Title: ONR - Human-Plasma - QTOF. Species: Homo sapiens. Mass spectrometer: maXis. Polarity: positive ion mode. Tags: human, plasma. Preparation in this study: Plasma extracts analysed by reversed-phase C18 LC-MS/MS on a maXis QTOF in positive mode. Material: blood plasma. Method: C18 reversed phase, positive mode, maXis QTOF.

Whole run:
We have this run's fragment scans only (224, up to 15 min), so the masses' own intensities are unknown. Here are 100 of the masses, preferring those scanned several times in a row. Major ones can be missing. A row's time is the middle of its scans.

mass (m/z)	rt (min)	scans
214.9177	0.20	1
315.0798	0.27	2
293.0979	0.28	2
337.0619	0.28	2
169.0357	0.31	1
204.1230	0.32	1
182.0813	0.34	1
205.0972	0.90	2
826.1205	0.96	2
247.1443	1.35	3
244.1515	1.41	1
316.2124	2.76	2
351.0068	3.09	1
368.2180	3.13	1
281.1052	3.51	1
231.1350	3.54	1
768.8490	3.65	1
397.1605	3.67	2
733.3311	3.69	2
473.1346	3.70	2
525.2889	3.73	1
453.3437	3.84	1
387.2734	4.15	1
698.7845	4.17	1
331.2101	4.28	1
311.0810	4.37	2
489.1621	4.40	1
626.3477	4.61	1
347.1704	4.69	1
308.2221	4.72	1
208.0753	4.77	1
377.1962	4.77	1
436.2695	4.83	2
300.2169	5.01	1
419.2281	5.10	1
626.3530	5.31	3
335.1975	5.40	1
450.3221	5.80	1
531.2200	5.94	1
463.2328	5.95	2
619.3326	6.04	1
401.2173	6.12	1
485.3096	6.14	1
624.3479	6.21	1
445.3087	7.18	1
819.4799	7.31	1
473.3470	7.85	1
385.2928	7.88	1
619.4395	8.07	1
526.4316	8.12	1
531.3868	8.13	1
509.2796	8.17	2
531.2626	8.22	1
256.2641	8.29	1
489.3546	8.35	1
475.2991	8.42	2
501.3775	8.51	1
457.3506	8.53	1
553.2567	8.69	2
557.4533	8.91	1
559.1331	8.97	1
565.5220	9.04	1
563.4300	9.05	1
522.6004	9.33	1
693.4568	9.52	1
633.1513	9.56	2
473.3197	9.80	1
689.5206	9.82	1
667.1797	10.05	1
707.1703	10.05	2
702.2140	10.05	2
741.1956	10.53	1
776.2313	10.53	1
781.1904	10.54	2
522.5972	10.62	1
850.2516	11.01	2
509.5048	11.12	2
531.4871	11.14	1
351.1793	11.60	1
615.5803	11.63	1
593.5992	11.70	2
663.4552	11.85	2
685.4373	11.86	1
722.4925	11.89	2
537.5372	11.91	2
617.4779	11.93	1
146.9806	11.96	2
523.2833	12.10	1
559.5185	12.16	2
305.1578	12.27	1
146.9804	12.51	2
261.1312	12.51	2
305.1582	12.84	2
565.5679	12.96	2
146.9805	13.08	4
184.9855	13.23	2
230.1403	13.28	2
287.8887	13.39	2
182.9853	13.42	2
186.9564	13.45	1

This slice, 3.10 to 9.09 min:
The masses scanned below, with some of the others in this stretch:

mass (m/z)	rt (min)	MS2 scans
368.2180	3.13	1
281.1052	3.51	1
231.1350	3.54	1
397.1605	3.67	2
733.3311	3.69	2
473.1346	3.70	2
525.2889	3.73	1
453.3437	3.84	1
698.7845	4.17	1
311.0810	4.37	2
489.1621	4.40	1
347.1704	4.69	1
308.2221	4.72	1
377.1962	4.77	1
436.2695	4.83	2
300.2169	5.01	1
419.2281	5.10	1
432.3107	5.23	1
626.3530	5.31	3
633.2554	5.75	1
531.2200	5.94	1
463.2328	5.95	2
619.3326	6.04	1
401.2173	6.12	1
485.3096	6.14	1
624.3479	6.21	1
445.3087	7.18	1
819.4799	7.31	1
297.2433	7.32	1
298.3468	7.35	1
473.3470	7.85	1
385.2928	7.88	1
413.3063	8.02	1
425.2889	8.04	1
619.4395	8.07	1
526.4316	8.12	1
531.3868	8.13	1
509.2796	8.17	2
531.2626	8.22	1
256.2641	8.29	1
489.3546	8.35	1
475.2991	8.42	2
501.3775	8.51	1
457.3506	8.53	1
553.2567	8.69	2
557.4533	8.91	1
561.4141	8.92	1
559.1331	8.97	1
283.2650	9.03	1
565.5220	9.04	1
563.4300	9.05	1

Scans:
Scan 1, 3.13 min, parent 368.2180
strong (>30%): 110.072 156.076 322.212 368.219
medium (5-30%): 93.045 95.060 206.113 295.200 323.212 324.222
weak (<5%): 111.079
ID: C18H30N3O5+; most likely C18H29N3O5 as [M+H]+. No structure assigned. (p = 0.92).
Peak formulas, by exact mass: 368.219 = C18H30N3O5+ (precursor) | 322.212 = C17H28N3O3+ loss of CH2O2 | 156.076 = C6H10N3O2+ | 110.072 = C5H8N3+ | 95.060 = C5H7N2+ | 93.045 = C5H5N2+
Chance of each structure for C18H29N3O5 [M+H]+: O=C(O)CCCCCCCCCCC(=O)NC(Cc1cnc[nH]1)C(=O)O (in silico): 21% | something else: 79%

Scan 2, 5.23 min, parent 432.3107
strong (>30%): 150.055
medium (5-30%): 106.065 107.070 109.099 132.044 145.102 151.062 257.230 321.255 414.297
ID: Composition C26H42NO4+; not identified further. (p = 0.93).
Peak formulas, by exact mass: 150.055 = C8H8NO2+ | 145.102 = C11H13+ | 132.044 = C8H6NO+ | 106.065 = C7H8N+

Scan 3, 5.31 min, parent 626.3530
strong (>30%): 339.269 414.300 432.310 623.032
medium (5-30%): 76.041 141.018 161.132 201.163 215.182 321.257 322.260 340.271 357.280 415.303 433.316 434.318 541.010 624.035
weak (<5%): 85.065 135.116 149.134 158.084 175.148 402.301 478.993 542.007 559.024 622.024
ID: C32H52NO11+; most likely C32H51NO11 as [M+H]+. No structure assigned. (p = 0.98).
Peak formulas, by exact mass: 432.310 = C26H42NO4+ loss of C6H10O7 | 414.300 = C26H40NO3+ | 402.301 = C25H40NO3+ | 357.280 = C24H37O2+ | 339.269 = C24H35O+ | 321.257 = C24H33+ | 175.148 = C13H19+ | 161.132 = C12H17+ | 141.018 = C6H5O4+ | 85.065 = C5H9O+
Chance of each structure for C32H51NO11 [M+H]+: Glycochenodeoxycholic acid 3-glucuronide, CC(CCC(=O)NCC(=O)O)C1CCC2C3C(O)CC4CC(OC5OC(C(=O)O)C(O)C(O)C5O)CCC4(C)C3CCC12C: 23% | CC(CCC(=O)NCC(=O)O)C1CCC2C3CCC4CC(OC5OC(C(=O)O)C(O)C(O)C5O)CCC4(C)C3CC(O)C12C (in silico): 8% | something else: 69%

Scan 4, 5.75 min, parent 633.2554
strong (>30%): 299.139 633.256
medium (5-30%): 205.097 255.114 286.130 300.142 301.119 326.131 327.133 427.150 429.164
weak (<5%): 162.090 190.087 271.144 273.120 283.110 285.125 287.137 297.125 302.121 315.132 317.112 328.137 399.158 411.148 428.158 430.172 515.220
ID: Best ion formula, uncertain: C33H37N4O9+. (p = 0.66).
Peak formulas, by exact mass: 633.256 = C33H37N4O9+ (precursor) | 427.150 = C22H23N2O7+ | 327.133 = C15H21NO7+• | 301.119 = C16H17N2O4+ | 299.139 = C17H19N2O3+ | 297.125 = C17H17N2O3+ | 286.130 = C16H18N2O3+• | 273.120 = C10H17N4O5+ | 255.114 = C15H15N2O2+ | 205.097 = C11H13N2O2+

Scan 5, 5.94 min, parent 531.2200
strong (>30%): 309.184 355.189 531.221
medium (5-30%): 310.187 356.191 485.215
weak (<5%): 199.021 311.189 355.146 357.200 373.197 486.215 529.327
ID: C26H36NaO10+; most likely C26H36O10 as [M+Na]+. No structure assigned. (p = 0.90).
Peak formulas, by exact mass: 531.221 = C26H36NaO10+ (precursor) | 485.215 = C25H34NaO8+ loss of CH2O2 | 355.189 = C20H28NaO4+ loss of C6H8O6

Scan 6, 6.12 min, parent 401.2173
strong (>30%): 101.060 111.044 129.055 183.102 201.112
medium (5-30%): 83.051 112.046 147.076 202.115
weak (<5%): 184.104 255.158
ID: Composition C20H33O8+; not identified further. (p = 1.00).
Peak formulas, by exact mass: 255.158 = C14H23O4+ loss of C6H10O4 | 201.112 = C10H17O4+ | 183.102 = C10H15O3+ | 129.055 = C6H9O3+ | 111.044 = C6H7O2+ | 101.060 = C5H9O2+

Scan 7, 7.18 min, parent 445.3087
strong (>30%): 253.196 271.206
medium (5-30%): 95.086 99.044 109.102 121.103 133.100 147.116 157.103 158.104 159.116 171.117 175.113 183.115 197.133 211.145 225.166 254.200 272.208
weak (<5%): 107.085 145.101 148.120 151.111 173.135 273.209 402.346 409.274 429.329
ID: Low-mass fragments fit 171.117 C13H15+, 159.116 C12H15+, 109.102 C8H13+, 99.044 C5H7O2+, 95.086 C7H11+.

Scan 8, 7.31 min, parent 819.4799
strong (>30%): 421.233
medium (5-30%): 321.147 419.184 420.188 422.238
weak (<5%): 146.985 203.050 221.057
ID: Best ion formula, uncertain: C36H78NaO14P2+. (p = 0.82).
Peak formulas, by exact mass: 421.233 = C18H39NaO7P+

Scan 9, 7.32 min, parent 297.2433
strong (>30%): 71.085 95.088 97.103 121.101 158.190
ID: Best ion formula, uncertain: C18H33O3+. A better scan would help confirm this. Much of the strong signal is not assigned to this ion.

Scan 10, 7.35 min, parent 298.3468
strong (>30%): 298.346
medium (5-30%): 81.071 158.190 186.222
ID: Composition C20H44N+; not identified further. (p = 1.00). Class: Organonitrogen compounds.
Peak formulas, by exact mass: 298.346 = C20H44N+ (precursor) | 186.222 = C12H28N+ loss of C8H16 | 158.190 = C10H24N+ loss of C10H20

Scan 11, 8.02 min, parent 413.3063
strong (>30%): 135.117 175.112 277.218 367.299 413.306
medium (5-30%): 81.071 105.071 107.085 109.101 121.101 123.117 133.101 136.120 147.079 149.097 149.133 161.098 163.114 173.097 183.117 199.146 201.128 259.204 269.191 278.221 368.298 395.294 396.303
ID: C27H41O3+; most likely C27H40O3 as [M+H]+. No structure assigned. (p = 0.92). Class: Steroids and steroid derivatives.
Peak formulas, by exact mass: 413.306 = C27H41O3+ (precursor) | 396.303 = C27H40O2+• | 395.294 = C27H39O2+ loss of H2O | 367.299 = C26H39O+ loss of CH2O2 | 269.191 = C19H25O+ loss of C8H16O2 | 201.128 = C14H17O+ | 183.117 = C14H15+ | 175.112 = C12H15O+ | 149.133 = C11H17+ | 149.097 = C10H13O+ | 135.117 = C10H15+ | 133.101 = C10H13+ | 123.117 = C9H15+ | 121.101 = C9H13+ | 109.101 = C8H13+ | 107.085 = C8H11+
Chance of each structure for C27H40O3 [M+H]+: CC(CCCC(C)C1CCC2C3C=CC4=CC(=O)CCC4(C)C3CCC12C)C(=O)O (in silico): 15% | COC(=O)CCCCC(C)C1CCC2C3C=CC4=CC(=O)CCC4(C)C3CCC12C: 4% | something else: 81%

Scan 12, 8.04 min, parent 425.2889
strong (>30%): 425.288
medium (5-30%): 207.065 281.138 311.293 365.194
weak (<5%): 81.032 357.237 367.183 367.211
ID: Best ion formula, uncertain: C22H42NaO6+.

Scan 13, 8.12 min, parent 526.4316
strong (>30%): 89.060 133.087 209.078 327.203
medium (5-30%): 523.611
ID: Best ion formula, uncertain: C27H60NO8+.

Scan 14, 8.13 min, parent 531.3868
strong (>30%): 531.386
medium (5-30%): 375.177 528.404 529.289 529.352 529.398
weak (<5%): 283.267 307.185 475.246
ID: Best ion formula, uncertain: C27H56NaO8+. This ion alone may not settle the call.

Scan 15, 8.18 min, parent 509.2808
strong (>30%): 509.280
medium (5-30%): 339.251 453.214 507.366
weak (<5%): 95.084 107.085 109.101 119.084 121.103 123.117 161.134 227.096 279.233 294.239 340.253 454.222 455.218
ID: Best ion formula, uncertain: C29H43NaO4P+. This ion alone may not settle the call.

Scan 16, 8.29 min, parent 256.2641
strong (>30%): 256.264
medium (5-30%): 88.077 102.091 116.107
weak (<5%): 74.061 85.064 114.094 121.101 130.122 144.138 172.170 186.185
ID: Likely Palmitamide, CCCCCCCCCCCCCCCC(N)=O or a close isomer (C16H33NO, [M+H]+). (p = 0.73). Class: Fatty Acyls.
Peak formulas, by exact mass: 256.264 = C16H34NO+ (precursor) | 186.185 = C11H24NO+ loss of C5H10 | 172.170 = C10H22NO+ loss of C6H12 | 144.138 = C8H18NO+ loss of C8H16 | 130.122 = C7H16NO+ loss of C9H18 | 121.101 = C9H13+ | 116.107 = C6H14NO+ loss of C10H20 | 102.091 = C5H12NO+ loss of C11H22 | 88.077 = C4H10NO+ loss of C12H24 | 74.061 = C3H8NO+ loss of C13H26

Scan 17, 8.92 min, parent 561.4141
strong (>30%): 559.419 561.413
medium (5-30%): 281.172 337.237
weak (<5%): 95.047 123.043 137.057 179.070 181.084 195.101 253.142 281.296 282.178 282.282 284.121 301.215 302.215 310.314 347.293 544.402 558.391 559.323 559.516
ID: Best ion formula, uncertain: C34H57O6+. A better scan would help confirm this.

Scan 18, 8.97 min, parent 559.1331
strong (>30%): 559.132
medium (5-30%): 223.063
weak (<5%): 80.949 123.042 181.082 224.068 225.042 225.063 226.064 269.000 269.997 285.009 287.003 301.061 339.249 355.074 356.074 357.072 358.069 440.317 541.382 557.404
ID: Likely siloxane background ion. A better scan would help confirm this. (p = 0.93)

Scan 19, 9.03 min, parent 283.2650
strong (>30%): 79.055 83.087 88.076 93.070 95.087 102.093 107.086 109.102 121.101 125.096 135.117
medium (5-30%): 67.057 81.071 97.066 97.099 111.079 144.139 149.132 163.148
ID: Low-mass fragments fit 79.055 C6H7+.

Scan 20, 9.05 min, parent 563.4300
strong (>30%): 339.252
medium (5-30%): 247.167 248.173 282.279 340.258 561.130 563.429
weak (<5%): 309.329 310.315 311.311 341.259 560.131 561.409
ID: Best ion formula, uncertain: C32H60NaO6+. A better scan would help confirm this. (p = 0.66).
Peak formulas, by exact mass: 563.429 = C32H60NaO6+ (precursor) | 339.252 = C18H36NaO4+ | 247.167 = C14H24NaO2+

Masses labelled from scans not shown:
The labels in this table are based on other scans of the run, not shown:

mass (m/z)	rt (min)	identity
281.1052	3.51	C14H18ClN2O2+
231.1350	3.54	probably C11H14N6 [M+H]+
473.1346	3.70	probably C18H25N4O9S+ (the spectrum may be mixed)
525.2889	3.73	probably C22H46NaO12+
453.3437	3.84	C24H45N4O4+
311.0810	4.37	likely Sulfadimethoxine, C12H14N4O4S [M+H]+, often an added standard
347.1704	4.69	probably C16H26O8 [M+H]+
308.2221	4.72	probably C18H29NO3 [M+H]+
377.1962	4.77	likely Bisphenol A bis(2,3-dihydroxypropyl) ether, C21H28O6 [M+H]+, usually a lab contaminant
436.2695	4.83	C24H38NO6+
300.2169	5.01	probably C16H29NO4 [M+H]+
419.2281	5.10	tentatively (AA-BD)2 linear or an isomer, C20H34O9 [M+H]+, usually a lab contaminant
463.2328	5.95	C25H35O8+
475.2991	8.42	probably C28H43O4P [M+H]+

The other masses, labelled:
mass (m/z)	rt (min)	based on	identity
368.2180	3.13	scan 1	probably C18H29N3O5 [M+H]+
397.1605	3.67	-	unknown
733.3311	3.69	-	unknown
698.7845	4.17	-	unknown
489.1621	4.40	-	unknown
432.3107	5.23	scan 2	C26H42NO4+
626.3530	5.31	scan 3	probably C32H51NO11 [M+H]+
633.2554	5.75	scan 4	tentatively C33H37N4O9+
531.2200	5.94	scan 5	probably C26H36O10 [M+Na]+
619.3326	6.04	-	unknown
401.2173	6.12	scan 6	C20H33O8+
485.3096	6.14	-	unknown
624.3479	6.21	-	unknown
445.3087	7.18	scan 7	unknown
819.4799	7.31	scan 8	tentatively C36H78NaO14P2+
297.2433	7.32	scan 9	tentatively C18H33O3+ (the spectrum may be mixed)
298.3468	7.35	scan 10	C20H44N+
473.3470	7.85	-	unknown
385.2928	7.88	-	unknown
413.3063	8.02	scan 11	probably C27H40O3 [M+H]+
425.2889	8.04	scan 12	tentatively C22H42NaO6+
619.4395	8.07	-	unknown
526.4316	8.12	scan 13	tentatively C27H60NO8+
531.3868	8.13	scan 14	tentatively C27H56NaO8+
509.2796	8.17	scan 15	tentatively C29H43NaO4P+
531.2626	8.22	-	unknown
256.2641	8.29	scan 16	likely Palmitamide or an isomer, C16H33NO [M+H]+, usually a lab contaminant
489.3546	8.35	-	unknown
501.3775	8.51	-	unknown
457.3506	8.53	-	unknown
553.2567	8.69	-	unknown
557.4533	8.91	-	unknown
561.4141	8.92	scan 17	tentatively C34H57O6+
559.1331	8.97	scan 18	probably a siloxane background ion
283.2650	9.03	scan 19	unknown
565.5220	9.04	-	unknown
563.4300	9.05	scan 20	tentatively C32H60NaO6+